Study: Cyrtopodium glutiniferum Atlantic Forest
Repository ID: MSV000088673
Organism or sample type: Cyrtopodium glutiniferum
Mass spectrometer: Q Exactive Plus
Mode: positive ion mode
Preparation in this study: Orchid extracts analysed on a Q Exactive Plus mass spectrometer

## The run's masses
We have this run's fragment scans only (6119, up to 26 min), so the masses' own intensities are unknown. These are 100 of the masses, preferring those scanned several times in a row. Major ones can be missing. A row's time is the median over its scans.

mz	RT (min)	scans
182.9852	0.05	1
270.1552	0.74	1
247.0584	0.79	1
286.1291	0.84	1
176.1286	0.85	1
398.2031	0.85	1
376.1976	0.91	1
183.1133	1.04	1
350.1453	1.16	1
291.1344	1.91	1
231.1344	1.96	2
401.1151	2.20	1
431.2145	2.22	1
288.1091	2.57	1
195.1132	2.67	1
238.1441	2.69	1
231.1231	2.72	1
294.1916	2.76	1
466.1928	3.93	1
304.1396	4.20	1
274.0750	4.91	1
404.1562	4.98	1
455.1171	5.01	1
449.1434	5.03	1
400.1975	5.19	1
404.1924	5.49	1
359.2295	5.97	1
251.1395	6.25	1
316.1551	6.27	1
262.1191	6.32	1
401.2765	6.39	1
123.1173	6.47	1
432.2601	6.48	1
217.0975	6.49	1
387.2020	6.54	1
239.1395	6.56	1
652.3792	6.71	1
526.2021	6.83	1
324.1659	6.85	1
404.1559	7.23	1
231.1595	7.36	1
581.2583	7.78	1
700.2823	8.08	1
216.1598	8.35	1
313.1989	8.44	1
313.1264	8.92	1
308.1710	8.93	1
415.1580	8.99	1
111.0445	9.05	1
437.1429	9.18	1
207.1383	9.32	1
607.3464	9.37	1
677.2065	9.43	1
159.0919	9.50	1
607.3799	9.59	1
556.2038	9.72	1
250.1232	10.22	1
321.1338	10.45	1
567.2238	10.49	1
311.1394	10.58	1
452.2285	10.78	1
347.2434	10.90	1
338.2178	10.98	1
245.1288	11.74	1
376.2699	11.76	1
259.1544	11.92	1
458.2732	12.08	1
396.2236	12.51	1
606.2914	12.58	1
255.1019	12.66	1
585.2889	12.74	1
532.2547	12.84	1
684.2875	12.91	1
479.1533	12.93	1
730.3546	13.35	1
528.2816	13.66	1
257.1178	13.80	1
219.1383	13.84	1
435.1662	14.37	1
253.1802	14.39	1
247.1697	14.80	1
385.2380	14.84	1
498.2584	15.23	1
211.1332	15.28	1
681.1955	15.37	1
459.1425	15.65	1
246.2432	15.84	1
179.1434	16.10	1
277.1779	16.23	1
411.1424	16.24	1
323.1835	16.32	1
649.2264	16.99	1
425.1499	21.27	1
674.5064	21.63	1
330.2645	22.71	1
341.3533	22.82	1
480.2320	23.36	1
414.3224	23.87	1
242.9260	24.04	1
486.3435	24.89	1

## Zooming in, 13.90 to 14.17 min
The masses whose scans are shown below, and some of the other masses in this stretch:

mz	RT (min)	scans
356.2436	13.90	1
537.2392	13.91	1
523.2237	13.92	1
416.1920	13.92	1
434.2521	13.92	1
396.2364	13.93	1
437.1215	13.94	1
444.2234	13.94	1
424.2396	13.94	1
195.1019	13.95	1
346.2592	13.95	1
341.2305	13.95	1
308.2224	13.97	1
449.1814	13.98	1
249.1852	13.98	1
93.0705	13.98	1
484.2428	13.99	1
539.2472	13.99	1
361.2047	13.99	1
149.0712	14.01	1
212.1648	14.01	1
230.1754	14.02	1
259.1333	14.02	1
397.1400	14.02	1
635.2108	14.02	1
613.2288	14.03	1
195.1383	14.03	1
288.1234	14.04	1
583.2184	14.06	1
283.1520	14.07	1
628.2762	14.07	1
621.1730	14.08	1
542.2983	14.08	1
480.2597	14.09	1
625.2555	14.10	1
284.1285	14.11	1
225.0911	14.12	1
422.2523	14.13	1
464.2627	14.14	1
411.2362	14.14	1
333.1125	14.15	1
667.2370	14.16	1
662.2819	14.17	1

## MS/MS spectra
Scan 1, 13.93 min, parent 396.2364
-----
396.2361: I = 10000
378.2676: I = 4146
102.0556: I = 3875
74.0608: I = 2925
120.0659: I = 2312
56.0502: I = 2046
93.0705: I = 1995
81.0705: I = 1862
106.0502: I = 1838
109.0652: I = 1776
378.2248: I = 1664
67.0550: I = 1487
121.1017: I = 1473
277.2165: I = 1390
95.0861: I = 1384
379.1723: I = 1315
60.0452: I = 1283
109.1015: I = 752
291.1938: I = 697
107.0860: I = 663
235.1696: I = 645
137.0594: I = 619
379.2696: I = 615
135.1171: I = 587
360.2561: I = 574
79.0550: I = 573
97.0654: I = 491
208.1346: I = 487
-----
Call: Ion C19H35NNaO6+, likely [M+Na]+ of C19H35NO6; structure open. Confidence 0.80.
Ranked candidates for C19H35NO6 [M+Na]+:
10% O=C(O)CCCCCCCCCCCCCCC(=O)NC(CO)C(=O)O (in silico)
3% 3-hydroxytetradecanoyl glutamic acid, CCCCCCCCCCCC(O)CC(=O)NC(CCC(=O)O)C(=O)O (in silico)
87% something else
Fragment ions:
56.0502: C3H6N+
60.0452: C2H6NO+
67.0550: C5H7+
74.0608: C3H8NO+
79.0550: C6H7+
81.0705: C6H9+
93.0705: C7H9+
95.0861: C7H11+
97.0654: C6H9O+
102.0556: C4H8NO2+
106.0502: C3H8NO3+
107.0860: C8H11+
109.0652: C7H9O+
109.1015: C8H13+
120.0659: C4H10NO3+
121.1017: C9H13+
135.1171: C10H15+
208.1346: C12H18NO2+
235.1696: C15H23O2+
291.1938: C16H28NaO3+
396.2361: C19H35NNaO6+ (precursor)

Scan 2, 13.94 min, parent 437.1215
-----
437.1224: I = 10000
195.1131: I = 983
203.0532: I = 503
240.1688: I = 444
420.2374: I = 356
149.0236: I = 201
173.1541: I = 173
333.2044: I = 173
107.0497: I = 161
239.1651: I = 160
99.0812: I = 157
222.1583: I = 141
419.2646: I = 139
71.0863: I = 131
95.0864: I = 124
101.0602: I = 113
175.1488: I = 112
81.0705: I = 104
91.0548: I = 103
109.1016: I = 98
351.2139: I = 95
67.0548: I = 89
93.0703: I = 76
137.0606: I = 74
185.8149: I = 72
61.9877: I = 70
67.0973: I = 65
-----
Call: Ion formula C19H26KO9+; adduct and structure open. Another ion of the same compound would help confirm this.

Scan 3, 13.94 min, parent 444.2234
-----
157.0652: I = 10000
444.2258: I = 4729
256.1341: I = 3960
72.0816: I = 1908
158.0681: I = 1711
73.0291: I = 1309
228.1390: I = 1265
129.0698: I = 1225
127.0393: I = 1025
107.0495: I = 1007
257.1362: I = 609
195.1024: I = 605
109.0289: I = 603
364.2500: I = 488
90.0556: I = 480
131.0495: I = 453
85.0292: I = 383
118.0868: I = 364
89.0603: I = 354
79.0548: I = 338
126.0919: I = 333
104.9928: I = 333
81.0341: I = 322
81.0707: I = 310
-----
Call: Fragments with one fitting formula: 157.0652 C11H9O+, 127.0393 C6H7O3+, 109.0289 C6H5O2+, 107.0495 C7H7O+, 73.0291 C3H5O2+, 72.0816 C4H10N+.

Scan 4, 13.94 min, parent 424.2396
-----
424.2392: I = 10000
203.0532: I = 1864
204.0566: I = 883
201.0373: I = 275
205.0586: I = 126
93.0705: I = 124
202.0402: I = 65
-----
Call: Ion C21H36NaO7+, likely [M+Na]+ of C21H36O7; structure open. What was isolated is the M+1 isotope of that ion. Confidence 0.79.

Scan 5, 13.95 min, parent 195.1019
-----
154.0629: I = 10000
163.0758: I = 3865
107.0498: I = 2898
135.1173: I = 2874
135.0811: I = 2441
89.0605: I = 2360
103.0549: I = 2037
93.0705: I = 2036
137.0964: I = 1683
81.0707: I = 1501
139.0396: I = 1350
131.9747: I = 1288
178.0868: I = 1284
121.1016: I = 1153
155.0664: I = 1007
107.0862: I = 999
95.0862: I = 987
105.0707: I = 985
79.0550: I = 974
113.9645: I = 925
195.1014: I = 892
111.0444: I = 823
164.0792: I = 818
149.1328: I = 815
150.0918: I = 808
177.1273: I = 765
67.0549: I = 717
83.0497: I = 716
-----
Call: [M+H]+ of C11H14O3; probably Methoxyeugenol, C=CCc1cc(OC)c(O)c(OC)c1 or a near isomer. Confidence 0.74.
Ranked candidates for C11H14O3 [M+H]+:
21% Methoxyeugenol, C=CCc1cc(OC)c(O)c(OC)c1
79% something else
Fragment ions:
67.0549: C5H7+
79.0550: C6H7+
81.0707: C6H9+
83.0497: C5H7O+
93.0705: C7H9+
95.0862: C7H11+
103.0549: C8H7+ (C3H8O3 lost)
105.0707: C8H9+ (C3H6O3 lost)
107.0498: C7H7O+ (C4H8O2 lost)
107.0862: C8H11+ (C3H4O3 lost)
111.0444: C6H7O2+ (C5H8O lost)
121.1016: C9H13+ (C2H2O3 lost)
135.0811: C9H11O+ (C2H4O2 lost)
137.0964: C9H13O+ (C2H2O2 lost)
139.0396: C7H7O3+ (C4H8 lost)
154.0629: C8H10O3+•
163.0758: C10H11O2+ (CH4O lost)
195.1014: C11H15O3+ (precursor)

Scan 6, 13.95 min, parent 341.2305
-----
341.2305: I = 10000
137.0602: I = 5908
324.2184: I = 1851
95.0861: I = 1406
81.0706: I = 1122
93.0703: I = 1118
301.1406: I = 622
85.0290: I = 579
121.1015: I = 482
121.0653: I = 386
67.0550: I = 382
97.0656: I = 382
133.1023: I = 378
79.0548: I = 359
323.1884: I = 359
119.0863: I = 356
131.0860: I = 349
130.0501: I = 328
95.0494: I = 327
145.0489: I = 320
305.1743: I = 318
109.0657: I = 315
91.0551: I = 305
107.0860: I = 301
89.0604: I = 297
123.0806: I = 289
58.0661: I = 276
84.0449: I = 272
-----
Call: Ion formula probably C17H34NaO5+. Confidence 0.59.
Fragment ions:
67.0550: C5H7+
79.0548: C6H7+
81.0706: C6H9+
85.0290: C4H5O2+
91.0551: C7H7+
93.0703: C7H9+
95.0494: C6H7O+
95.0861: C7H11+
97.0656: C6H9O+
107.0860: C8H11+
109.0657: C7H9O+
119.0863: C9H11+
121.0653: C8H9O+
121.1015: C9H13+
123.0806: C8H11O+
131.0860: C10H11+
133.1023: C10H13+
137.0602: C8H9O2+
145.0489: C4H10NaO4+
341.2305: C17H34NaO5+ (precursor)

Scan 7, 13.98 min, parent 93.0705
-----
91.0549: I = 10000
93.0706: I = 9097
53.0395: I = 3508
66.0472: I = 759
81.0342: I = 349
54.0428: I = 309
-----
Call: Ion formula C7H9+; adduct and structure open.

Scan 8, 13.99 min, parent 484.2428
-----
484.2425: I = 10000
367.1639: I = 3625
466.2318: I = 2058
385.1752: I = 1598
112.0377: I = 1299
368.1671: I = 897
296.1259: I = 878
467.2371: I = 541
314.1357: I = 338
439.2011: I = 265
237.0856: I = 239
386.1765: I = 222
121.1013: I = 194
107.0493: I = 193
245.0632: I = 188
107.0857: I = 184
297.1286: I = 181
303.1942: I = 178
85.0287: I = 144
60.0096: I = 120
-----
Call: Ion formula probably C24H35N3NaO6+. Confidence 0.53.
Fragment ions:
107.0493: C7H7O+
107.0857: C8H11+
112.0377: C3H7NNaO2+
121.1013: C9H13+
237.0856: C9H14N2NaO4+
296.1259: C13H18N3O5+
303.1942: C17H28NaO3+
314.1357: C13H20N3O6+
367.1639: C19H24N2NaO4+
385.1752: C19H26N2NaO5+ (C5H9NO lost)
484.2425: C24H35N3NaO6+ (precursor)

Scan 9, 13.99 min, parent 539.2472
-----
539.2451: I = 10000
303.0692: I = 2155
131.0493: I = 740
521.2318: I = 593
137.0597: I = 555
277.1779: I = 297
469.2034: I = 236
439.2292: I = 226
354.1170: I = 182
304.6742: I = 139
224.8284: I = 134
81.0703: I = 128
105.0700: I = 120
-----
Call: Fragments with one fitting formula: 105.0700 C8H9+, 81.0703 C6H9+.

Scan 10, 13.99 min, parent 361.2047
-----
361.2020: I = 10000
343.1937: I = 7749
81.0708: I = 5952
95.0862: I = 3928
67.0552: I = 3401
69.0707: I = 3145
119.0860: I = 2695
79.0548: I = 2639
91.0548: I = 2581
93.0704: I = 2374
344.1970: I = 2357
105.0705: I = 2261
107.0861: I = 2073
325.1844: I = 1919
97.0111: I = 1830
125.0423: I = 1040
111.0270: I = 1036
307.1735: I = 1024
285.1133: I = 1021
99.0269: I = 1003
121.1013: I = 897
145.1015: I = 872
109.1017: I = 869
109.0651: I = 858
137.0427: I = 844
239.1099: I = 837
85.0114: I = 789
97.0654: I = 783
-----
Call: Mass differences fit 2 H2O to 325.1844, 3 H2O to 307.1735. Fragments with one fitting formula: 145.1015 C11H13+, 119.0860 C9H11+, 109.1017 C8H13+, 109.0651 C7H9O+, 107.0861 C8H11+, 105.0705 C8H9+, 97.0654 C6H9O+, 95.0862 C7H11+, 93.0704 C7H9+, 91.0548 C7H7+, 81.0708 C6H9+, 79.0548 C6H7+, 69.0707 C5H9+. Often a marker: 91.0548 (benzyl or tropylium); isomers are possible.

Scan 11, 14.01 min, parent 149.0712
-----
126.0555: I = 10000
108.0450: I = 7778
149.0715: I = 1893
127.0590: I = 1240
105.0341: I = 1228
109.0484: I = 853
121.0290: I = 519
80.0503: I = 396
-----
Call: Ion formula probably C8H9N2O+.

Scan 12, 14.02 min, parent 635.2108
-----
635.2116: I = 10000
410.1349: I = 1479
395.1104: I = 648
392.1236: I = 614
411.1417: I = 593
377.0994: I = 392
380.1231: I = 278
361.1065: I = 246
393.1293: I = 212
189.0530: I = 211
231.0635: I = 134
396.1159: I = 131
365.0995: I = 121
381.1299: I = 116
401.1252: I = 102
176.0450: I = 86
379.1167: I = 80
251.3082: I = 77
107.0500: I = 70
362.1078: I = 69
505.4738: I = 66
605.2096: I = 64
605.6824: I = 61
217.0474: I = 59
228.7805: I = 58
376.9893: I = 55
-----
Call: Ion C32H36NaO12+, likely [M+Na]+ of C32H36O12; structure open.

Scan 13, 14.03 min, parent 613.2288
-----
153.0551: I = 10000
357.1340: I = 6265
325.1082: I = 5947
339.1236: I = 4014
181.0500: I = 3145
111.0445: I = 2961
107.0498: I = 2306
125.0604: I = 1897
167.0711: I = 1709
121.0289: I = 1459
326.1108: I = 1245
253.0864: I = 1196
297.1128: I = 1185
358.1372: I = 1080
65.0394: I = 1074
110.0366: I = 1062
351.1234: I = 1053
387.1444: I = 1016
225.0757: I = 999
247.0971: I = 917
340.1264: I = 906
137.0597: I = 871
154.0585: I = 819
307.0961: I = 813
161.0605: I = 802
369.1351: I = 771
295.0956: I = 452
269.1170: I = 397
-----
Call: Appears at about the same time as scan 12, and the two masses fit one molecule, C32H36O12, as [M+Na]+ there and [M+H]+ here. The ion is then C32H37O12+.
Ranked candidates for C32H36O12 [M+H]+:
15% COc1cc(C(=O)C(CO)Oc2c(OC)cc(C3Oc4c(OC)cc(C=CCO)cc4C3CO)cc2OC)cc(OC)c1O (in silico)
85% something else
Fragment ions:
65.0394: C5H5+
107.0498: C7H7O+
110.0366: C6H6O2+•
111.0445: C6H7O2+
121.0289: C7H5O2+
125.0604: C7H9O2+
137.0597: C8H9O2+
153.0551: C8H9O3+
161.0605: C10H9O2+
167.0711: C9H11O3+
181.0500: C9H9O4+
247.0971: C14H15O4+
253.0864: C16H13O3+
297.1128: C18H17O4+
325.1082: C19H17O5+
339.1236: C20H19O5+
369.1351: C21H21O6+

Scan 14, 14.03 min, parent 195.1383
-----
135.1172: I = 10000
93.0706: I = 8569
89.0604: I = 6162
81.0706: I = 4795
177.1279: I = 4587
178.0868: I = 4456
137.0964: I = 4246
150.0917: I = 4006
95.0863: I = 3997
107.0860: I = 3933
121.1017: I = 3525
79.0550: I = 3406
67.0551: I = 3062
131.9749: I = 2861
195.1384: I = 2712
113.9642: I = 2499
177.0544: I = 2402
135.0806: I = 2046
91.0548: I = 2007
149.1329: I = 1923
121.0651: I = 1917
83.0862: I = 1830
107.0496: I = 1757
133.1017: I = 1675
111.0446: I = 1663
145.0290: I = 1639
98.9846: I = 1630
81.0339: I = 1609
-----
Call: Ion C12H19O2+, likely [M+H]+ of C12H18O2; structure open. Confidence 0.85.
Ranked candidates for C12H18O2 [M+H]+:
12% C=C(C)C1CC=C(C)C(OC(C)=O)C1
88% something else
Fragment ions:
67.0551: C5H7+
79.0550: C6H7+
81.0339: C5H5O+
81.0706: C6H9+
83.0862: C6H11+
91.0548: C7H7+
93.0706: C7H9+
95.0863: C7H11+
107.0496: C7H7O+ (C5H12O lost)
107.0860: C8H11+ (C4H8O2 lost)
111.0446: C6H7O2+ (C6H12 lost)
121.0651: C8H9O+ (C4H10O lost)
121.1017: C9H13+ (C3H6O2 lost)
133.1017: C10H13+ (C2H6O2 lost)
135.0806: C9H11O+ (C3H8O lost)
135.1172: C10H15+ (C2H4O2 lost)
137.0964: C9H13O+ (C3H6O lost)
149.1329: C11H17+ (CH2O2 lost)
177.1279: C12H17O+ (H2O lost)
195.1384: C12H19O2+ (precursor)

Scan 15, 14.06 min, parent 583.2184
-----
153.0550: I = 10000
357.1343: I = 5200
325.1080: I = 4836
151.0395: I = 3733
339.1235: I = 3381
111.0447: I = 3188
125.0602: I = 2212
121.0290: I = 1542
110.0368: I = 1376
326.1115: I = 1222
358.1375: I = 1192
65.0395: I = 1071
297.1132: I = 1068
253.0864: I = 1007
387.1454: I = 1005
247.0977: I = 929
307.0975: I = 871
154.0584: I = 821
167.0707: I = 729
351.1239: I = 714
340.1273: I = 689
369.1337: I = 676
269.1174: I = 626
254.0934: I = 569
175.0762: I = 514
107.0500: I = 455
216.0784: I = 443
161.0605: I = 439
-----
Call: Ion formula probably C31H35O11+. Confidence 0.81.
Fragment ions:
65.0395: C5H5+
107.0500: C7H7O+
110.0368: C6H6O2+•
111.0447: C6H7O2+
121.0290: C7H5O2+
125.0602: C7H9O2+
151.0395: C8H7O3+
153.0550: C8H9O3+
161.0605: C10H9O2+
167.0707: C9H11O3+
175.0762: C11H11O2+
247.0977: C14H15O4+
253.0864: C16H13O3+
297.1132: C18H17O4+
307.0975: C19H15O4+
325.1080: C19H17O5+
351.1239: C21H19O5+
357.1343: C20H21O6+
387.1454: C21H23O7+

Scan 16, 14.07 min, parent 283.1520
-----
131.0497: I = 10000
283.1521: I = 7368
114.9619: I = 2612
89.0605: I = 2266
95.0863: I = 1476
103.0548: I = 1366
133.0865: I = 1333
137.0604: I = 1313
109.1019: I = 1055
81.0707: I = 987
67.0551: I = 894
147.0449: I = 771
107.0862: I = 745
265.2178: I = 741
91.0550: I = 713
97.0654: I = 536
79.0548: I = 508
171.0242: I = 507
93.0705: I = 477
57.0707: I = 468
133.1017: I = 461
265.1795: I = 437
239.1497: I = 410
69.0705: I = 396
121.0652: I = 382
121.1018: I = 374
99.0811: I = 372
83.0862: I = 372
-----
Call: Fragments with one fitting formula: 133.0865 C6H13O3+, 109.1019 C8H13+, 107.0862 C8H11+, 103.0548 C8H7+, 97.0654 C6H9O+, 95.0863 C7H11+, 91.0550 C7H7+, 89.0605 C4H9O2+, 81.0707 C6H9+, 79.0548 C6H7+, 67.0551 C5H7+. Often a marker: 89.0605 (polyethylene glycol unit); isomers are possible.

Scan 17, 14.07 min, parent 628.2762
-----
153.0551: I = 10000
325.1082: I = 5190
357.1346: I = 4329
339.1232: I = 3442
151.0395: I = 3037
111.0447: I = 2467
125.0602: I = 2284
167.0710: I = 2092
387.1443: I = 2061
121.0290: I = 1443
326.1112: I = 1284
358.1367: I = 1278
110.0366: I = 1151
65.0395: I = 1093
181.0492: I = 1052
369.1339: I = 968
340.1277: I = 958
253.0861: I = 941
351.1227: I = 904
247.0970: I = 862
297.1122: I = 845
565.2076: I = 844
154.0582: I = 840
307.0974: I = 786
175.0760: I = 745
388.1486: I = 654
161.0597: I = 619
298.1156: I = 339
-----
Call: Fragments with one fitting formula: 153.0551 C8H9O3+, 151.0395 C8H7O3+, 125.0602 C7H9O2+, 111.0447 C6H7O2+.

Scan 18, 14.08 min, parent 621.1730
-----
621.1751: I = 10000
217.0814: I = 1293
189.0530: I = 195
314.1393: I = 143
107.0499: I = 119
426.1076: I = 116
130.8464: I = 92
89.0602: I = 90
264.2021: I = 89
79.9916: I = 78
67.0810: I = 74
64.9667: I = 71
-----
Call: Fragments with one fitting formula: 107.0499 C7H7O+, 89.0602 C4H9O2+.

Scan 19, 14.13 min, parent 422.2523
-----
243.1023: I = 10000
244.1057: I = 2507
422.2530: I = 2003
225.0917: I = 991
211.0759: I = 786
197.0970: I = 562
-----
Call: Ion formula probably C21H37NNaO6+. Another ion of the same compound would help confirm this. Some main peaks are unassigned, so the spectrum may be mixed.

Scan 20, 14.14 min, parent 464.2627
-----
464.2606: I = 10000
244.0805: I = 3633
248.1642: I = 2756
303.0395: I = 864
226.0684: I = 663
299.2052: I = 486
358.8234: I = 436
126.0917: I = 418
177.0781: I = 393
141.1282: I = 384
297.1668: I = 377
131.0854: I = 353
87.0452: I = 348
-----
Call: Fragments with one fitting formula: 141.1282 C9H17O+, 126.0917 C7H12NO+.

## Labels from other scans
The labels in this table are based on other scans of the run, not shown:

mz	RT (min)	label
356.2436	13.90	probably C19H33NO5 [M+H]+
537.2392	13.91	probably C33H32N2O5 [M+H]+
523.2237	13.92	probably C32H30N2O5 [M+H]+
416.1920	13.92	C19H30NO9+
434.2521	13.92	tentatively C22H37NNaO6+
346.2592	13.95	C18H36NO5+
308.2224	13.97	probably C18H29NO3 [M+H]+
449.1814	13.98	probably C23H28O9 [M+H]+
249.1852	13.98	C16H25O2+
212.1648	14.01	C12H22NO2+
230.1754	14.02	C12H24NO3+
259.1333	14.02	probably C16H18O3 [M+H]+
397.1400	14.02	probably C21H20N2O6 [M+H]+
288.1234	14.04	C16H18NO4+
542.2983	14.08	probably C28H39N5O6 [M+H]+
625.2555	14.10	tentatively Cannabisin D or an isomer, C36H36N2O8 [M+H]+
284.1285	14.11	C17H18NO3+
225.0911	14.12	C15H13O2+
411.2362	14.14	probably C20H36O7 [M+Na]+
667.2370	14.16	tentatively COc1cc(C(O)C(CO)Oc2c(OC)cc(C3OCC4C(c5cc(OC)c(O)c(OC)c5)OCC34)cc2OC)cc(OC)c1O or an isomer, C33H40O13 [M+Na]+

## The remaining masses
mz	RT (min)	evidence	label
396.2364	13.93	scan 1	probably C19H35NO6 [M+Na]+
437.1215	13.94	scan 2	probably C19H26KO9+
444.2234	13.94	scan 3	unknown
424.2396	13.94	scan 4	perhaps an isotope peak of C21H36NaO7+
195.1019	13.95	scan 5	likely Methoxyeugenol or an isomer, C11H14O3 [M+H]+
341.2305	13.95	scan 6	tentatively C17H34NaO5+
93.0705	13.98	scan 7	probably C7H9+
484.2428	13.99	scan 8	tentatively C24H35N3NaO6+
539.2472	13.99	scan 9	unknown
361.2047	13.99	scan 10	unknown
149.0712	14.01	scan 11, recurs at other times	tentatively C8H9N2O+ (perhaps background, or a peak's tail)
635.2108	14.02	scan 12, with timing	probably [M+Na]+ of the molecule that gives 613.2288 (C32H36O12)
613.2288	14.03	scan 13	probably C32H36O12 [M+H]+
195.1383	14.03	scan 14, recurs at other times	probably C12H18O2 [M+H]+ (perhaps background, or a peak's tail)
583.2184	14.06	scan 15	tentatively C31H35O11+
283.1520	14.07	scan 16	unknown
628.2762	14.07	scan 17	unknown
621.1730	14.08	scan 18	unknown
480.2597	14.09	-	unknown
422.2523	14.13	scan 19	tentatively C21H37NNaO6+ (the spectrum may be mixed)
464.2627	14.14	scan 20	unknown
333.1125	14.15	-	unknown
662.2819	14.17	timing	probably [M+NH4]+ of the molecule that gives 667.2370 (C33H40O13)

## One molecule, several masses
- At 14.03 min, 2 masses probably come from one molecule, C32H36O12: 613.2288 [M+H]+ and 635.2108 [M+Na]+.
- At 14.16 min, 2 masses probably come from one molecule, tentatively COc1cc(C(O)C(CO)Oc2c(OC)cc(C3OCC4C(c5cc(OC)c(O)c(OC)c5)OCC34)cc2OC)cc(OC)c1O or an isomer (C33H40O13): 667.2370 [M+Na]+ and 662.2819 [M+NH4]+.